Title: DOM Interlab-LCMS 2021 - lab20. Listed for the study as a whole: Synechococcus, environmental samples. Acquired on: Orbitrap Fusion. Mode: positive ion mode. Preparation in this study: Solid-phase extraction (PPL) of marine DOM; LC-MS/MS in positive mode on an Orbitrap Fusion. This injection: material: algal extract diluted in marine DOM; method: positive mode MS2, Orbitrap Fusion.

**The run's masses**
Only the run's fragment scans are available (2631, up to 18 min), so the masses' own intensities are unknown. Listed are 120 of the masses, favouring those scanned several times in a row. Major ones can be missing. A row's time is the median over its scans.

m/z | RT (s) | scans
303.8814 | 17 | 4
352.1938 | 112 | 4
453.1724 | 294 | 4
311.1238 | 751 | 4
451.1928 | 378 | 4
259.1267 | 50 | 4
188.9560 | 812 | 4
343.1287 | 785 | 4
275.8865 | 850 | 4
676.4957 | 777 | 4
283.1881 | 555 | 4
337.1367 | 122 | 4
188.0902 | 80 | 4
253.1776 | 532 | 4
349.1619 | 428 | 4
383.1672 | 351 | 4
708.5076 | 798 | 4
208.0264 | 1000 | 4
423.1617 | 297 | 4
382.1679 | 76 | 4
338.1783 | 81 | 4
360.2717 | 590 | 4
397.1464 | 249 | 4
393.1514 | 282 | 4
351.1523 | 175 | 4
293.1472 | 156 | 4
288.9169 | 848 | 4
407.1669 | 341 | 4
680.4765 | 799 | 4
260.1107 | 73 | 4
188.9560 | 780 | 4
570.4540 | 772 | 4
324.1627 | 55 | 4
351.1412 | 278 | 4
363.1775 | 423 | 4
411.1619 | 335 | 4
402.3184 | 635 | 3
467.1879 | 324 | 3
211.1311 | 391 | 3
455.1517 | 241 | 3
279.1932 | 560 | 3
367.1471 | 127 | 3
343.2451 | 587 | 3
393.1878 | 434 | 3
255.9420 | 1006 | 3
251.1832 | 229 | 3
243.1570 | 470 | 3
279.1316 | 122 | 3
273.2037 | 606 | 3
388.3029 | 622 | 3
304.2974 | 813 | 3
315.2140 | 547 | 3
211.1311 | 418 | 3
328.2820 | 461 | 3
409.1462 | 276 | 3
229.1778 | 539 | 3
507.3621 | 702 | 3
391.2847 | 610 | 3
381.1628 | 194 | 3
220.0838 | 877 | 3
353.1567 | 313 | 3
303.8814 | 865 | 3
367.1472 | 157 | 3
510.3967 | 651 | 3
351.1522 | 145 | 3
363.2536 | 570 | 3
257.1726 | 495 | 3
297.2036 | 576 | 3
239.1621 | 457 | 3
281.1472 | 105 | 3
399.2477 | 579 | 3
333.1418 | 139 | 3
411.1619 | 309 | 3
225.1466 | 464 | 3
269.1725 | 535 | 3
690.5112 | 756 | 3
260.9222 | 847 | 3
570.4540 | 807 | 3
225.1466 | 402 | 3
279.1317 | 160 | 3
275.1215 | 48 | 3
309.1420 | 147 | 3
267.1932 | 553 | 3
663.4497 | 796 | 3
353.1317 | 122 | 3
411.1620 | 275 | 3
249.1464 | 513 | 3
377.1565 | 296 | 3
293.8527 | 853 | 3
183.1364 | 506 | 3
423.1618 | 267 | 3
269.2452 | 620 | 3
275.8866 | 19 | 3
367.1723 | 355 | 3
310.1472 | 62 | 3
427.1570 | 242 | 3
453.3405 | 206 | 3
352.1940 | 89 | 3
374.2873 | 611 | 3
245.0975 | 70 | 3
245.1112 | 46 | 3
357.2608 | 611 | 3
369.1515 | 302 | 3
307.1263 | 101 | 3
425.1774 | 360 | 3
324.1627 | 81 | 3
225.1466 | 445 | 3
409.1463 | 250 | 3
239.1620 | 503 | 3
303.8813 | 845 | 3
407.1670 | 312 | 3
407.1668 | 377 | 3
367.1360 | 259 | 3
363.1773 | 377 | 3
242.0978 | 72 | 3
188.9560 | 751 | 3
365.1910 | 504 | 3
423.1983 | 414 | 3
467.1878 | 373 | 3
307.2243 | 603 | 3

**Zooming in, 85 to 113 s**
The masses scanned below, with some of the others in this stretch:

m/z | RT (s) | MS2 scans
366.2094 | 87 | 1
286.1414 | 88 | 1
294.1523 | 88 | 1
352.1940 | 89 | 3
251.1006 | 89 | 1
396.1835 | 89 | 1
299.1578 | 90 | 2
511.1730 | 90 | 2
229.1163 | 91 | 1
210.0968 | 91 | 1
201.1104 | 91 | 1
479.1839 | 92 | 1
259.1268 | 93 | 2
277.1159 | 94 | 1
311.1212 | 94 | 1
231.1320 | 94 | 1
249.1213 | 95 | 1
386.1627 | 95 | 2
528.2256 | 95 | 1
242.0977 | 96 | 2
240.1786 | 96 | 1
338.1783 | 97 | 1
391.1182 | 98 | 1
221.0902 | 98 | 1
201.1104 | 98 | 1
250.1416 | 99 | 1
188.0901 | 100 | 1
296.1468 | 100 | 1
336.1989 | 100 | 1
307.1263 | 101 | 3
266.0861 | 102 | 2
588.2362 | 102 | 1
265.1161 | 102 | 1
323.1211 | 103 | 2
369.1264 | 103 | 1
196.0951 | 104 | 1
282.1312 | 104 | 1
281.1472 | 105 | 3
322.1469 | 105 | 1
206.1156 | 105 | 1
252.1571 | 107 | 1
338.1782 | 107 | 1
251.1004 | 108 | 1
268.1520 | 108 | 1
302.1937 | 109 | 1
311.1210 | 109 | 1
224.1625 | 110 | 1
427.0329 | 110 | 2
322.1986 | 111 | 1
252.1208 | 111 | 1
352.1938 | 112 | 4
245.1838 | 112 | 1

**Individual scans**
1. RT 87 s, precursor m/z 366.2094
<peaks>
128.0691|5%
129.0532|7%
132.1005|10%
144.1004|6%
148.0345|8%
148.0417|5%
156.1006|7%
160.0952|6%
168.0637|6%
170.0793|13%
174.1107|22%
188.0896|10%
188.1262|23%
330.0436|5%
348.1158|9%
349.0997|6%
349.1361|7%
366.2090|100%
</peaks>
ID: Tentative formulas, best first: C16H32NO8+, score 0.54. Assuming C16H32NO8+: assigned product ions: 188.1262 C9H18NO3+, 188.0896 C8H14NO4+, 174.1107 C8H16NO3+, 170.0793 C8H12NO3+, 168.0637 C8H10NO3+, 160.0952 C7H14NO3+, 156.1006 C8H14NO2+, 129.0532 C6H9O3+. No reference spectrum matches.

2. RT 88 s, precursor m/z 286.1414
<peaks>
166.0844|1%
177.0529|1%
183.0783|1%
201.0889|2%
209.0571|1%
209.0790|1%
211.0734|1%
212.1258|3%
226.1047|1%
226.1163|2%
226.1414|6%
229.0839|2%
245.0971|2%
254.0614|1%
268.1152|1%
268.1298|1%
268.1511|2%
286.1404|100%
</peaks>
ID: Ion C17H20NO3+, likely [M+H]+ of C17H19NO3; structure open.

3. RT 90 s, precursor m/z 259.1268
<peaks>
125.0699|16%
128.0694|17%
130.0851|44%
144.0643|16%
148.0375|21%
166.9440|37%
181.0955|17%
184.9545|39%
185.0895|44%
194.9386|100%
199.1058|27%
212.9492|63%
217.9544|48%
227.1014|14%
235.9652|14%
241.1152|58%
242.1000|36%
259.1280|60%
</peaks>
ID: Ion C11H19N2O5+, likely [M+H]+ of C11H18N2O5; structure open. (p = 0.85).
Peak formulas, by exact mass:
  259.1280 C11H19N2O5+ precursor
  242.1000 C11H16NO5+ (loss of NH3)
  241.1152 C11H17N2O4+ (loss of H2O)
  199.1058 C9H15N2O3+ (loss of C2H4O2)
  185.0895 C8H13N2O3+ (loss of C3H6O2)
  181.0955 C9H13N2O2+ (loss of C2H6O3)
  148.0375 C8H6NO2+
  144.0643 C6H10NO3+
  130.0851 C6H12NO2+
  128.0694 C6H10NO2+
  125.0699 C6H9N2O+

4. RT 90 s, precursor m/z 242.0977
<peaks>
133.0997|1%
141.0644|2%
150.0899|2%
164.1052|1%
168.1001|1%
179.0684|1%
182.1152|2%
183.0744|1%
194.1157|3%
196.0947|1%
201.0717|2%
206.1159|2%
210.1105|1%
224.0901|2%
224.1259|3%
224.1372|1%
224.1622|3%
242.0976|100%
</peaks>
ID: Ion formula C9H17NNaO5+; adduct and structure open. This ion alone may not settle the call.

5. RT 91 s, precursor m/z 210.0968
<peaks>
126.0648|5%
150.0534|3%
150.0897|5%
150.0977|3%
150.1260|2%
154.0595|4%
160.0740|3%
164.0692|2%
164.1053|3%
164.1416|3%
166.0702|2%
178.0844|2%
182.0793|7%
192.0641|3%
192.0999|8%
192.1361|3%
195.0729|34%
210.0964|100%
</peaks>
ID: Ion C8H12N5O2+, likely [M+H]+ of C8H11N5O2; structure open. (p = 0.83).
Peak formulas, by exact mass:
  210.0964 C8H12N5O2+ precursor
  195.0729 C7H9N5O2+•
  166.0702 C6H8N5O+ (loss of C2H4O)
  154.0595 C6H8N3O2+ (loss of C2H4N2)
  126.0648 C5H8N3O+ (loss of C3H4N2O)
Structure candidates for C8H11N5O2 [M+H]+, most likely first:
  8-Aminocaffeine, Cn1c(=O)c2c(nc(N)n2C)n(C)c1=O 0.07
  8-hydroxy-6-imino-1,3,9-trimethylpurin-2-one, Cn1c(=N)c2nc(O)n(C)c2n(C)c1=O 0.05
  2-amino-6-methoxy-7,9-dimethylpurin-8-one, COc1nc(N)nc2c1n(C)c(=O)n2C 0.04
  other 0.84

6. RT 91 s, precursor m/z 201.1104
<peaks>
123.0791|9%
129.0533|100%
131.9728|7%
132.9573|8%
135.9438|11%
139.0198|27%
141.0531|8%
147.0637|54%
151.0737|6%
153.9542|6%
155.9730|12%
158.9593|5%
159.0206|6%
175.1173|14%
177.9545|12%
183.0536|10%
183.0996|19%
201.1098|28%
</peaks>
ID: Ion C10H17O4+, likely [M+H]+ of C10H16O4; structure open. (p = 0.81).
Peak formulas, by exact mass:
  201.1098 C10H17O4+ precursor
  183.0996 C10H15O3+ (loss of H2O)
  151.0737 C9H11O2+
  147.0637 C6H11O4+ (loss of C4H6)
  141.0531 C7H9O3+ (loss of C3H8O)
  129.0533 C6H9O3+ (loss of C4H8O)
  123.0791 C8H11O+ (loss of C2H6O3)

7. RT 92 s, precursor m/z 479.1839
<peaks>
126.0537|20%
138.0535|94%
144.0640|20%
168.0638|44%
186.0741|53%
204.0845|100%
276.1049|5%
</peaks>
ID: Likely (NAG)(NAM)-None, CC(=O)NC1C(OC2C(CO)OC(O)C(NC(C)=O)C2OC(C)C(=O)O)OC(CO)C(O)C1O or a close isomer (C19H32N2O13, [M+H-H2O]+). (p = 0.81). Likely class: Organooxygen compounds.
Peak formulas, by exact mass:
  276.1049 C11H18NO7+
  204.0845 C8H14NO5+
  186.0741 C8H12NO4+
  168.0638 C8H10NO3+
  144.0640 C6H10NO3+
  138.0535 C7H8NO2+
  126.0537 C6H8NO2+
Structure candidates, most likely first:
  (NAG)(NAM)-None, CC(=O)NC1C(OC2C(CO)OC(O)C(NC(C)=O)C2OC(C)C(=O)O)OC(CO)C(O)C1O as [M+H-H2O]+ 0.40
  (NAG)(anNAM)-None, CC(=O)NC1C(OC2C3COC(O3)C(NC(C)=O)C2OC(C)C(=O)O)OC(CO)C(O)C1O as [M+H]+ 0.07
  beta-MurNAc-(1->4)-GlcpNAc, CC(=O)NC1C(O)OC(CO)C(OC2OC(CO)C(O)C(OC(C)C(=O)O)C2NC(C)=O)C1O as [M+H-H2O]+ 0.07
  CC(=O)NC1C(OC(=O)C(C)OC2C(O)C(CO)OC(O)C2NC(C)=O)OC(CO)C(O)C1O as [M+H-H2O]+ 0.03
  other 0.43

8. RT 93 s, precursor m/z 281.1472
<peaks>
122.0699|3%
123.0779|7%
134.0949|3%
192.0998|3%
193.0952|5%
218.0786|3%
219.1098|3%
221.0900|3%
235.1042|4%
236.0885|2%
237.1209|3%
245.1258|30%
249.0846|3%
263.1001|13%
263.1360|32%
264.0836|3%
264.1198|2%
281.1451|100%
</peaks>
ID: Mass differences fit H2O to 263.1360, 2 H2O to 245.1258, C2H6O to 235.1042. Fragments with one fitting formula: 134.0949 C9H12N+, 122.0699 C6H8N3+. Formula: undetermined. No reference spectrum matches.

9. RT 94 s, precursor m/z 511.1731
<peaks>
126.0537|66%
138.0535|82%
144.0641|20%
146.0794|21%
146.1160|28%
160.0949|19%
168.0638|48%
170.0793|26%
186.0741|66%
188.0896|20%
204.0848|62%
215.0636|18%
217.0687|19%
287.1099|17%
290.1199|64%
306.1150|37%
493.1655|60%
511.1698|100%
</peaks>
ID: Tentative formulas, best first: C19H31N2O14+, score 0.71. If right, neutral C19H30N2O14, [M+H]+. Assuming C19H31N2O14+: assigned product ions: 306.1150 C12H20NO8+, 290.1199 C12H20NO7+, 287.1099 C13H19O7+, 217.0687 C9H13O6+, 215.0636 C8H11N2O5+, 204.0848 C8H14NO5+, 188.0896 C8H14NO4+, 186.0741 C8H12NO4+, 170.0793 C8H12NO3+, 168.0638 C8H10NO3+, 160.0949 C7H14NO3+, 146.1160 C7H16NO2+, 146.0794 C6H12NO3+, 144.0641 C6H10NO3+, 138.0535 C7H8NO2+, 126.0537 C6H8NO2+. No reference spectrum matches.

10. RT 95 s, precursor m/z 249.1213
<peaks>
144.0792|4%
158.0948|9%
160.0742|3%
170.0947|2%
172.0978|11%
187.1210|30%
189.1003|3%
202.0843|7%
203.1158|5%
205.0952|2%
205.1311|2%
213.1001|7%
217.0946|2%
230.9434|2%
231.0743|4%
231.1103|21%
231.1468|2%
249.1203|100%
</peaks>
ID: Ion C13H17N2O3+, likely [M+H]+ of C13H16N2O3; structure open. (p = 0.90).
Peak formulas, by exact mass:
  249.1203 C13H17N2O3+ precursor
  231.1103 C13H15N2O2+ (loss of H2O)
  217.0946 C12H13N2O2+ (loss of CH4O)
  213.1001 C13H13N2O+ (loss of 2 H2O)
  205.1311 C12H17N2O+ (loss of CO2)
  205.0952 C11H13N2O2+ (loss of C2H4O)
  203.1158 C12H15N2O+ (loss of CH2O2)
  202.0843 C12H12NO2+ (loss of CH5NO)
  189.1003 C11H13N2O+ (loss of C2H4O2)
  187.1210 C12H15N2+ (loss of CH2O3)
  172.0978 C11H12N2+•
  170.0947 C12H12N+ (loss of CH5NO3)
  160.0742 C10H10NO+ (loss of C3H7NO2)
  158.0948 C11H12N+ (loss of C2H5NO3)
  144.0792 C10H10N+

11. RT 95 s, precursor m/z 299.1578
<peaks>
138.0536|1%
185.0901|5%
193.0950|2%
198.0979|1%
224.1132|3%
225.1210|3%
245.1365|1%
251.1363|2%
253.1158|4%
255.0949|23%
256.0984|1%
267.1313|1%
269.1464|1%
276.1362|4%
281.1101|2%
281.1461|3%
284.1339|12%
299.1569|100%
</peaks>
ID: Ion C14H23N2O5+, likely [M+H]+ of C14H22N2O5; structure open. (p = 0.96).
Peak formulas, by exact mass:
  299.1569 C14H23N2O5+ precursor
  284.1339 C13H20N2O5+•
  281.1461 C14H21N2O4+ (loss of H2O)
  269.1464 C13H21N2O4+ (loss of CH2O)
  267.1313 C13H19N2O4+ (loss of CH4O)
  255.0949 C11H15N2O5+ (loss of C3H8)
  253.1158 C12H17N2O4+ (loss of C2H6O)
  251.1363 C13H19N2O3+ (loss of CH4O2)
  245.1365 C12H21O5+ (loss of C2H2N2)
  225.1210 C11H17N2O3+ (loss of C3H6O2)
  224.1132 C11H16N2O3+•
  193.0950 C10H13N2O2+
  185.0901 C8H13N2O3+
  138.0536 C7H8NO2+

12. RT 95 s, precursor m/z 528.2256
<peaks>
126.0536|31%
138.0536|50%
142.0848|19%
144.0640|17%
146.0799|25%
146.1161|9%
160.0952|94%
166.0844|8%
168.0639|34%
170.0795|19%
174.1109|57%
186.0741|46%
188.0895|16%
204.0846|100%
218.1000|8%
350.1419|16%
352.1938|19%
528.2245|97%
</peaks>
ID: Ion C21H38NO14+, likely [M+H]+ of C21H37NO14; structure open. (p = 0.78). Likely class: Organooxygen compounds.
Peak formulas, by exact mass:
  528.2245 C21H38NO14+ precursor
  352.1938 C15H30NO8+
  350.1419 C14H24NO9+
  218.1000 C9H16NO5+
  204.0846 C8H14NO5+
  188.0895 C8H14NO4+
  186.0741 C8H12NO4+
  174.1109 C8H16NO3+
  170.0795 C8H12NO3+
  168.0639 C8H10NO3+
  166.0844 C9H12NO2+
  160.0952 C7H14NO3+
  146.1161 C7H16NO2+
  146.0799 C6H12NO3+
  144.0640 C6H10NO3+
  142.0848 C7H12NO2+
  138.0536 C7H8NO2+
  126.0536 C6H8NO2+

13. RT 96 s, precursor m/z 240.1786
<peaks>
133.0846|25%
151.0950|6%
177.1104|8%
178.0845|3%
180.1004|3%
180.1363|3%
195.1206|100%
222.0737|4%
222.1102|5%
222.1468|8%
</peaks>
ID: Tentative composition C10H26NO5+. The call may need more than this one scan. (p = 0.55).
Peak formulas, by exact mass:
  195.1206 C8H19O5+ (loss of C2H7N)
  177.1104 C8H17O4+
  151.0950 C6H15O4+ (loss of C4H11NO)
Structure candidates for C10H22O5 [M+NH4]+, most likely first:
  Tetraglyme, COCCOCCOCCOCCOC 0.44
  other 0.56

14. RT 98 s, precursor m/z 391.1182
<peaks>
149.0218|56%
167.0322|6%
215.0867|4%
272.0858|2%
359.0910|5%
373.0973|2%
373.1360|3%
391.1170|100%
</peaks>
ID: Ion C14H24NaO11+, likely [M+Na]+ of C14H24O11; structure open. (p = 0.93). Likely class: Organooxygen compounds. This ion alone may not settle the call.
Peak formulas, by exact mass:
  391.1170 C14H24NaO11+ precursor
  359.0910 C13H20NaO10+ (loss of CH4O)
  215.0867 C8H16NaO5+
  167.0322 C8H7O4+
  149.0218 C8H5O3+

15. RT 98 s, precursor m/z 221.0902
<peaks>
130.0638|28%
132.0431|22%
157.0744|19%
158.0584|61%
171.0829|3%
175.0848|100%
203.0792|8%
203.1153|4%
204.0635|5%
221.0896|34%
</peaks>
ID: Tentatively Oxindolylalanine, NC(CC1C(=O)Nc2ccccc21)C(=O)O (C11H12N2O3, [M+H]+). (p = 0.64). Likely class: Indoles and derivatives.
Peak formulas, by exact mass:
  221.0896 C11H13N2O3+ precursor
  204.0635 C11H10NO3+ (loss of NH3)
  203.0792 C11H11N2O2+ (loss of H2O)
  175.0848 C10H11N2O+ (loss of CH2O2)
  158.0584 C10H8NO+ (loss of CH5NO2)
  157.0744 C10H9N2+ (loss of CH2O2 + H2O)
  132.0431 C8H6NO+ (loss of C3H7NO2)
  130.0638 C9H8N+ (loss of C2H5NO3)
Structure candidates for C11H12N2O3 [M+H]+, most likely first:
  Oxindolylalanine, NC(CC1C(=O)Nc2ccccc21)C(=O)O 0.64
  O=C(O)C1CC2c3ccccc3NOC2N1 0.04
  2-(3-amino-2-oxo-3,4-dihydro-1H-quinolin-4-yl)acetic acid, NC1C(=O)Nc2ccccc2C1CC(=O)O 0.04
  O=C(O)C1CC2(O)c3ccccc3NC2N1 0.03
  other 0.25

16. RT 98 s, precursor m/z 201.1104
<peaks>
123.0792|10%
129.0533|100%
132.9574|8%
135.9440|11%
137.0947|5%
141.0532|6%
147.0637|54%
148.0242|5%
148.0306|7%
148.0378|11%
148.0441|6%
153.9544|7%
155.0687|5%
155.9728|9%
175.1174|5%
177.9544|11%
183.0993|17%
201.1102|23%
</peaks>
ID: Ion C10H17O4+, likely [M+H]+ of C10H16O4; structure open. (p = 0.82).
Peak formulas, by exact mass:
  201.1102 C10H17O4+ precursor
  183.0993 C10H15O3+ (loss of H2O)
  155.0687 C8H11O3+ (loss of C2H6O)
  147.0637 C6H11O4+ (loss of C4H6)
  141.0532 C7H9O3+ (loss of C3H8O)
  137.0947 C9H13O+ (loss of CH2O2 + H2O)
  129.0533 C6H9O3+ (loss of C4H8O)
  123.0792 C8H11O+ (loss of C2H6O3)

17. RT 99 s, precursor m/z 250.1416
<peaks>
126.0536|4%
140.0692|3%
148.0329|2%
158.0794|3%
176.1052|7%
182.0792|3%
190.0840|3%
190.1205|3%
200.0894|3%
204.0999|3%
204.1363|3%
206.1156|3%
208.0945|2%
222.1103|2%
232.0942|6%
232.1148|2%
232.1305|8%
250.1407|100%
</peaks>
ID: Ion formula C14H20NO3+; adduct and structure open. (p = 0.99).
Peak formulas, by exact mass:
  250.1407 C14H20NO3+ precursor
  232.1305 C14H18NO2+ (loss of H2O)
  222.1103 C12H16NO3+ (loss of C2H4)
  208.0945 C11H14NO3+ (loss of C3H6)
  206.1156 C12H16NO2+ (loss of C2H4O)
  204.1363 C13H18NO+ (loss of CH2O2)
  204.0999 C12H14NO2+ (loss of C2H6O)
  190.1205 C12H16NO+ (loss of C2H4O2)
  190.0840 C11H12NO2+ (loss of C3H8O)
  182.0792 C9H12NO3+ (loss of C5H8)
  176.1052 C11H14NO+ (loss of C3H6O2)
  158.0794 C7H12NO3+ (loss of C7H8)
  140.0692 C7H10NO2+
  126.0536 C6H8NO2+

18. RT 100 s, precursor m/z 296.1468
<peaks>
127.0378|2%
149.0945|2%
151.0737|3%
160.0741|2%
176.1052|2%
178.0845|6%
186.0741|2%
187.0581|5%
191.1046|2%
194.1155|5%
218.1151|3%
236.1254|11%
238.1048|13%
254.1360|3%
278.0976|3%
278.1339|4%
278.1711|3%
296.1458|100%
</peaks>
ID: Ion formula C15H22NO5+; adduct and structure open. (p = 0.99).
Peak formulas, by exact mass:
  296.1458 C15H22NO5+ precursor
  254.1360 C13H20NO4+ (loss of C2H2O)
  238.1048 C12H16NO4+ (loss of C3H6O)
  236.1254 C13H18NO3+ (loss of C2H4O2)
  218.1151 C13H16NO2+ (loss of C2H6O3)
  194.1155 C11H16NO2+
  191.1046 C12H15O2+
  187.0581 C8H11O5+
  186.0741 C8H12NO4+
  178.0845 C10H12NO2+
  176.1052 C11H14NO+
  160.0741 C10H10NO+
  151.0737 C9H11O2+
  149.0945 C10H13O+
  127.0378 C6H7O3+

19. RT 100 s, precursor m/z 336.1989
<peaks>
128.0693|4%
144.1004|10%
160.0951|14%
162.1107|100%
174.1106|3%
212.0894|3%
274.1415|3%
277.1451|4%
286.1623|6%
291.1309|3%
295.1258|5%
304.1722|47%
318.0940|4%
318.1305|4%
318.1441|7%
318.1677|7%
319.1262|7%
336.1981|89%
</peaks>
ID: Tentative composition C15H30NO7+. (p = 0.78).
Peak formulas, by exact mass:
  336.1981 C15H30NO7+ precursor
  304.1722 C14H26NO6+ (loss of CH4O)
  286.1623 C14H24NO5+
  162.1107 C7H16NO3+
  160.0951 C7H14NO3+
  144.1004 C7H14NO2+

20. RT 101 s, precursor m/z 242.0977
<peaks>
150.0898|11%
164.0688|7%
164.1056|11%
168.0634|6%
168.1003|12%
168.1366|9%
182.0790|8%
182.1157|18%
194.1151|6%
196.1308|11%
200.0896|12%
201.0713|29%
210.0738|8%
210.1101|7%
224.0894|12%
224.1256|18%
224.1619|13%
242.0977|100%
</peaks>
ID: Ion formula C9H17NNaO5+; adduct and structure open. This ion alone may not settle the call.

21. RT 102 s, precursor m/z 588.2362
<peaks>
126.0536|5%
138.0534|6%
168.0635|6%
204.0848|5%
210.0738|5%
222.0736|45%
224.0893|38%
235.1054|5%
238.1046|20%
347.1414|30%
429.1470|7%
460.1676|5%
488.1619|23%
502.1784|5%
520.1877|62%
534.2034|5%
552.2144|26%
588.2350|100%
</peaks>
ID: Mass differences fit 2 H2O to 552.2144. Fragments with one fitting formula: 168.0635 C8H10NO3+, 138.0534 C7H8NO2+, 126.0536 C6H8NO2+. Tentative formulas, best first: C26H42N3O8S2+, score 0.09. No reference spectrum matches.

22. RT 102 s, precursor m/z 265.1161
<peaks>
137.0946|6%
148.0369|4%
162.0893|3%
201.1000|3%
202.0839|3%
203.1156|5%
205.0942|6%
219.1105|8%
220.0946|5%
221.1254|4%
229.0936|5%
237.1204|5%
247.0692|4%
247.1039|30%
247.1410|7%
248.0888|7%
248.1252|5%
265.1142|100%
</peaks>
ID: Ion formula C13H17N2O4+; adduct and structure open. (p = 1.00).
Peak formulas, by exact mass:
  265.1142 C13H17N2O4+ precursor
  248.0888 C13H14NO4+ (loss of NH3)
  237.1204 C12H17N2O3+ (loss of CO)
  221.1254 C12H17N2O2+ (loss of CO2)
  220.0946 C12H14NO3+ (loss of CH3NO)
  219.1105 C12H15N2O2+ (loss of CH2O2)
  205.0942 C11H13N2O2+ (loss of C2H4O2)
  203.1156 C12H15N2O+ (loss of CH2O3)
  202.0839 C12H12NO2+ (loss of CH5NO2)
  201.1000 C12H13N2O+ (loss of CH2O2 + H2O)
  162.0893 C10H12NO+
  148.0369 C8H6NO2+
  137.0946 C9H13O+

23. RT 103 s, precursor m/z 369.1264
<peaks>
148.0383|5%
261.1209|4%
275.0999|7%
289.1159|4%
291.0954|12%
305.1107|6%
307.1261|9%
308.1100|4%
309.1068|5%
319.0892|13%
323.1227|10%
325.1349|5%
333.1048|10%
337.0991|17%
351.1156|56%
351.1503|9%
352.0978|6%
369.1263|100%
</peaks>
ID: Ion C16H21N2O8+, likely [M+H]+ of C16H20N2O8; structure open. (p = 0.83).
Peak formulas, by exact mass:
  369.1263 C16H21N2O8+ precursor
  351.1156 C16H19N2O7+ (loss of H2O)
  337.0991 C15H17N2O7+ (loss of CH4O)
  333.1048 C16H17N2O6+ (loss of 2 H2O)
  319.0892 C15H15N2O6+
  308.1100 C15H18NO6+ (loss of CH3NO2)
  307.1261 C15H19N2O5+ (loss of CH2O3)
  305.1107 C15H17N2O5+ (loss of CH2O2 + H2O)
  291.0954 C14H15N2O5+ (loss of C2H6O3)
  289.1159 C15H17N2O4+ (loss of CH4O4)
  275.0999 C14H15N2O4+ (loss of C2H6O4)
  261.1209 C14H17N2O3+
  148.0383 C8H6NO2+

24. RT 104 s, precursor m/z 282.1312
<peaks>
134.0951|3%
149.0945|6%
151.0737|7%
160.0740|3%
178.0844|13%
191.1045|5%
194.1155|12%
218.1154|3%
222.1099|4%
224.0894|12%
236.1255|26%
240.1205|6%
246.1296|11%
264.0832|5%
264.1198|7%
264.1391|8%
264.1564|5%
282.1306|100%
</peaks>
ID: Ion C14H20NO5+, likely [M+H]+ of C14H19NO5; structure open. (p = 0.91).
Peak formulas, by exact mass:
  282.1306 C14H20NO5+ precursor
  264.1198 C14H18NO4+ (loss of H2O)
  240.1205 C12H18NO4+ (loss of C2H2O)
  236.1255 C13H18NO3+ (loss of CH2O2)
  224.0894 C11H14NO4+ (loss of C3H6O)
  222.1099 C12H16NO3+ (loss of C2H4O2)
  218.1154 C13H16NO2+ (loss of CH2O2 + H2O)
  194.1155 C11H16NO2+ (loss of C3H4O3)
  191.1045 C12H15O2+ (loss of C2H5NO3)
  178.0844 C10H12NO2+
  160.0740 C10H10NO+
  151.0737 C9H11O2+
  149.0945 C10H13O+
  134.0951 C9H12N+
Structure candidates for C14H19NO5 [M+H]+, most likely first:
  CC(=O)C=CC=C(C)C1CNC(C(=O)O)C1CC(=O)O (in silico) 0.22
  other 0.78

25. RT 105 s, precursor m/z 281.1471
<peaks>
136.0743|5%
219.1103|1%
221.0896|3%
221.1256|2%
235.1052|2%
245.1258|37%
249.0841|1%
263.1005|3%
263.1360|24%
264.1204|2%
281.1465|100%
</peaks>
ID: Ion formula C14H21N2O4+; adduct and structure open. (p = 0.99).
Peak formulas, by exact mass:
  281.1465 C14H21N2O4+ precursor
  264.1204 C14H18NO4+ (loss of NH3)
  263.1360 C14H19N2O3+ (loss of H2O)
  245.1258 C14H17N2O2+ (loss of 2 H2O)
  235.1052 C12H15N2O3+ (loss of C2H6O)
  221.1256 C12H17N2O2+ (loss of C2H4O2)
  221.0896 C11H13N2O3+ (loss of C3H8O)
  136.0743 C8H10NO+
Structure candidates for C14H20N2O4 [M+H]+, most likely first:
  NCCCC(NC(Cc1ccccc1)C(=O)O)C(=O)O 0.16
  2,5-bis(propylamino)terephthalic acid, CCCNc1cc(C(=O)O)c(NCCC)cc1C(=O)O 0.09
  other 0.75

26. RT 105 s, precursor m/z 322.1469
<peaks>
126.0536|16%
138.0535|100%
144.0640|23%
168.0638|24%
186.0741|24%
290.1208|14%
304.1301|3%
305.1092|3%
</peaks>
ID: Ion C13H24NO8+, likely [M+H]+ of C13H23NO8; structure open. (p = 0.96). Likely class: Organooxygen compounds.
Peak formulas, by exact mass:
  290.1208 C12H20NO7+ (loss of CH4O)
  186.0741 C8H12NO4+
  168.0638 C8H10NO3+
  144.0640 C6H10NO3+
  138.0535 C7H8NO2+
  126.0536 C6H8NO2+

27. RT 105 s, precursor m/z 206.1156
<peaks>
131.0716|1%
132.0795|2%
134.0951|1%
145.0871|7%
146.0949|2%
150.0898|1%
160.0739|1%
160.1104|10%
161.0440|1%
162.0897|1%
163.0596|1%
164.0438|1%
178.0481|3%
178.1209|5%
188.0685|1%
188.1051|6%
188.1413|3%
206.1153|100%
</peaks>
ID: Ion formula C12H16NO2+; adduct and structure open. (p = 0.98).
Peak formulas, by exact mass:
  206.1153 C12H16NO2+ precursor
  188.1051 C12H14NO+ (loss of H2O)
  178.1209 C11H16NO+ (loss of CO)
  162.0897 C10H12NO+ (loss of C2H4O)
  160.1104 C11H14N+ (loss of CH2O2)
  160.0739 C10H10NO+ (loss of C2H6O)
  150.0898 C9H12NO+ (loss of C3H4O)
  146.0949 C10H12N+ (loss of C2H4O2)
  145.0871 C10H11N+•
  134.0951 C9H12N+ (loss of C3H4O2)
  132.0795 C9H10N+ (loss of C3H6O2)

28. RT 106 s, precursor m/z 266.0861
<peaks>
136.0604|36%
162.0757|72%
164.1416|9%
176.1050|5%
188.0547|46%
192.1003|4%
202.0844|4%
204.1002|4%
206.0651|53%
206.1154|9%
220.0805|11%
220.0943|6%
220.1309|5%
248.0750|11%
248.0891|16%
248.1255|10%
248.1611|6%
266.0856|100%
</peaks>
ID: Ion C10H12N5O4+, likely [M+H]+ of C10H11N5O4; structure open. (p = 0.89). Likely class: Carboxylic acids and derivatives.
Peak formulas, by exact mass:
  266.0856 C10H12N5O4+ precursor
  248.0750 C10H10N5O3+ (loss of H2O)
  220.0805 C9H10N5O2+ (loss of CH2O2)
  206.0651 C8H8N5O2+ (loss of C2H4O2)
  188.0547 C8H6N5O+ (loss of C2H6O3)
  162.0757 C7H8N5+
  136.0604 C5H6N5+

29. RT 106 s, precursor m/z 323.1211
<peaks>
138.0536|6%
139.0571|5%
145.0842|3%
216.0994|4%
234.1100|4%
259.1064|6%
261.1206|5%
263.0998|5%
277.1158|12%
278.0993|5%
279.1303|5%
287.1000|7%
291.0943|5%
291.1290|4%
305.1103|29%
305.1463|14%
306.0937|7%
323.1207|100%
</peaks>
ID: Ion formula C15H19N2O6+; adduct and structure open. (p = 0.99).
Peak formulas, by exact mass:
  323.1207 C15H19N2O6+ precursor
  306.0937 C15H16NO6+ (loss of NH3)
  305.1103 C15H17N2O5+ (loss of H2O)
  291.0943 C14H15N2O5+ (loss of CH4O)
  287.1000 C15H15N2O4+ (loss of 2 H2O)
  279.1303 C14H19N2O4+ (loss of CO2)
  278.0993 C14H16NO5+ (loss of CH3NO)
  277.1158 C14H17N2O4+ (loss of CH2O2)
  263.0998 C13H15N2O4+ (loss of C2H4O2)
  261.1206 C14H17N2O3+ (loss of CH2O3)
  234.1100 C13H16NO3+ (loss of C2H3NO3)
  216.0994 C13H14NO2+
  145.0842 C7H13O3+
  138.0536 C7H8NO2+

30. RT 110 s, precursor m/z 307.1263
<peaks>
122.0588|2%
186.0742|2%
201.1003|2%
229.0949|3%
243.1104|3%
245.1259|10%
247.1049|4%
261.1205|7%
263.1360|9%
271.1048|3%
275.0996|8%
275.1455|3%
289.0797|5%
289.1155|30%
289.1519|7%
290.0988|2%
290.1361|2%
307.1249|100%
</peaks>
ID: Ion formula C15H19N2O5+; adduct and structure open. (p = 1.00).
Peak formulas, by exact mass:
  307.1249 C15H19N2O5+ precursor
  290.0988 C15H16NO5+ (loss of NH3)
  289.1155 C15H17N2O4+ (loss of H2O)
  275.0996 C14H15N2O4+ (loss of CH4O)
  271.1048 C15H15N2O3+ (loss of 2 H2O)
  263.1360 C14H19N2O3+ (loss of CO2)
  261.1205 C14H17N2O3+ (loss of CH2O2)
  247.1049 C13H15N2O3+ (loss of C2H4O2)
  245.1259 C14H17N2O2+ (loss of CH2O3)
  243.1104 C14H15N2O2+ (loss of CH2O2 + H2O)
  229.0949 C13H13N2O2+ (loss of C2H6O3)
  201.1003 C12H13N2O+
  186.0742 C8H12NO4+
  122.0588 C7H8NO+

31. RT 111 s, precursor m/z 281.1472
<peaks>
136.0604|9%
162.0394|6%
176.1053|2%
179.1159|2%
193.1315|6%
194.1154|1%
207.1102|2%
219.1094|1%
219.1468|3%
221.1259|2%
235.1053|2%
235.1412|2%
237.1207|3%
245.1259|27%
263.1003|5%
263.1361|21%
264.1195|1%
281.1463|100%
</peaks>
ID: Tentative composition C14H21N2O4+. (p = 0.57).
Peak formulas, by exact mass:
  281.1463 C14H21N2O4+ precursor
  264.1195 C14H18NO4+ (loss of NH3)
  263.1361 C14H19N2O3+ (loss of H2O)
  245.1259 C14H17N2O2+ (loss of 2 H2O)
  237.1207 C12H17N2O3+ (loss of C2H4O)
  235.1412 C13H19N2O2+ (loss of CH2O2)
  235.1053 C12H15N2O3+ (loss of C2H6O)
  221.1259 C12H17N2O2+ (loss of C2H4O2)
  219.1468 C13H19N2O+ (loss of CH2O3)
  207.1102 C11H15N2O2+ (loss of C3H6O2)
  194.1154 C11H16NO2+ (loss of C3H5NO2)
  193.1315 C11H17N2O+ (loss of C3H4O3)
  179.1159 C10H15N2O+
  176.1053 C11H14NO+

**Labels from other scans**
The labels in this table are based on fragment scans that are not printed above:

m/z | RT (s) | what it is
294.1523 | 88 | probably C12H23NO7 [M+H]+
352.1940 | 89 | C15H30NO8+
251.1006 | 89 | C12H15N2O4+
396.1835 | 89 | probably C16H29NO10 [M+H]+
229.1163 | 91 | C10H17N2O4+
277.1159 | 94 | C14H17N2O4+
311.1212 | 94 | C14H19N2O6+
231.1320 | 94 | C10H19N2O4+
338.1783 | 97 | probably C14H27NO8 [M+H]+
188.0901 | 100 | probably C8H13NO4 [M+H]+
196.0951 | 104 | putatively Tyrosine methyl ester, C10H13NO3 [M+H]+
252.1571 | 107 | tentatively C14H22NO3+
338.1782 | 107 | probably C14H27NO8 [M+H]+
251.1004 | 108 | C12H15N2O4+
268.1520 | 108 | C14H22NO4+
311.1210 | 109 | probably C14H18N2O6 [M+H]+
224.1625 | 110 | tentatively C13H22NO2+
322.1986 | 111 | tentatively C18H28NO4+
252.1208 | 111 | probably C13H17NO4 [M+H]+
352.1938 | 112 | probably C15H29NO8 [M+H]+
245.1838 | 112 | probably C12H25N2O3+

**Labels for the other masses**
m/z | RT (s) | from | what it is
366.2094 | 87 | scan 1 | no label
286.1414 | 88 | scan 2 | probably C17H19NO3 [M+H]+
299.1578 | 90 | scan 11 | probably C14H22N2O5 [M+H]+
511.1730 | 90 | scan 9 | no label
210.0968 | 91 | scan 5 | probably C8H11N5O2 [M+H]+
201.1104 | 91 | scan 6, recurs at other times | probably C10H16O4 [M+H]+ (perhaps background, or a peak's tail)
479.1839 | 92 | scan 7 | likely (NAG)(NAM)-None or an isomer, C19H32N2O13 [M+H-H2O]+
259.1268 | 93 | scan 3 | probably C11H18N2O5 [M+H]+
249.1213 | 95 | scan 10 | probably C13H16N2O3 [M+H]+
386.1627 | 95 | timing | probably [M+NH4]+ of the molecule that gives 391.1182 (C14H24O11)
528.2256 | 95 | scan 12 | probably C21H37NO14 [M+H]+
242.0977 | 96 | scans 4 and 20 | probably C9H17NNaO5+
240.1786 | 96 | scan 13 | tentatively C10H26NO5+, in a PEG-type series, so probably a contaminant
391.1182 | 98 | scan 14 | probably C14H24O11 [M+Na]+
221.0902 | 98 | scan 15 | tentatively Oxindolylalanine, C11H12N2O3 [M+H]+
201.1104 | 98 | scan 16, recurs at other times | probably C10H16O4 [M+H]+ (perhaps background, or a peak's tail)
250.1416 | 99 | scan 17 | C14H20NO3+
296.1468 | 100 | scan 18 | C15H22NO5+
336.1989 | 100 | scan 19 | tentatively C15H30NO7+
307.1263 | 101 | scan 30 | C15H19N2O5+
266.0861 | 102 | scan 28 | probably C10H11N5O4 [M+H]+
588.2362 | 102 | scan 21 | no label
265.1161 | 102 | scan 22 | C13H17N2O4+
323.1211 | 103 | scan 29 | C15H19N2O6+
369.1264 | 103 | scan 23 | probably C16H20N2O8 [M+H]+
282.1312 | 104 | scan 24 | probably C14H19NO5 [M+H]+
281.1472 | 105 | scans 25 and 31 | C14H21N2O4+
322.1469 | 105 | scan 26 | probably C13H23NO8 [M+H]+
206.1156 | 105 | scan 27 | C12H16NO2+
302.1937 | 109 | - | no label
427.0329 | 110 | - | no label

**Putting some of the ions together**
- At 98 s, 2 masses probably come from one molecule, C14H24O11: 391.1182 [M+Na]+ and 386.1627 [M+NH4]+.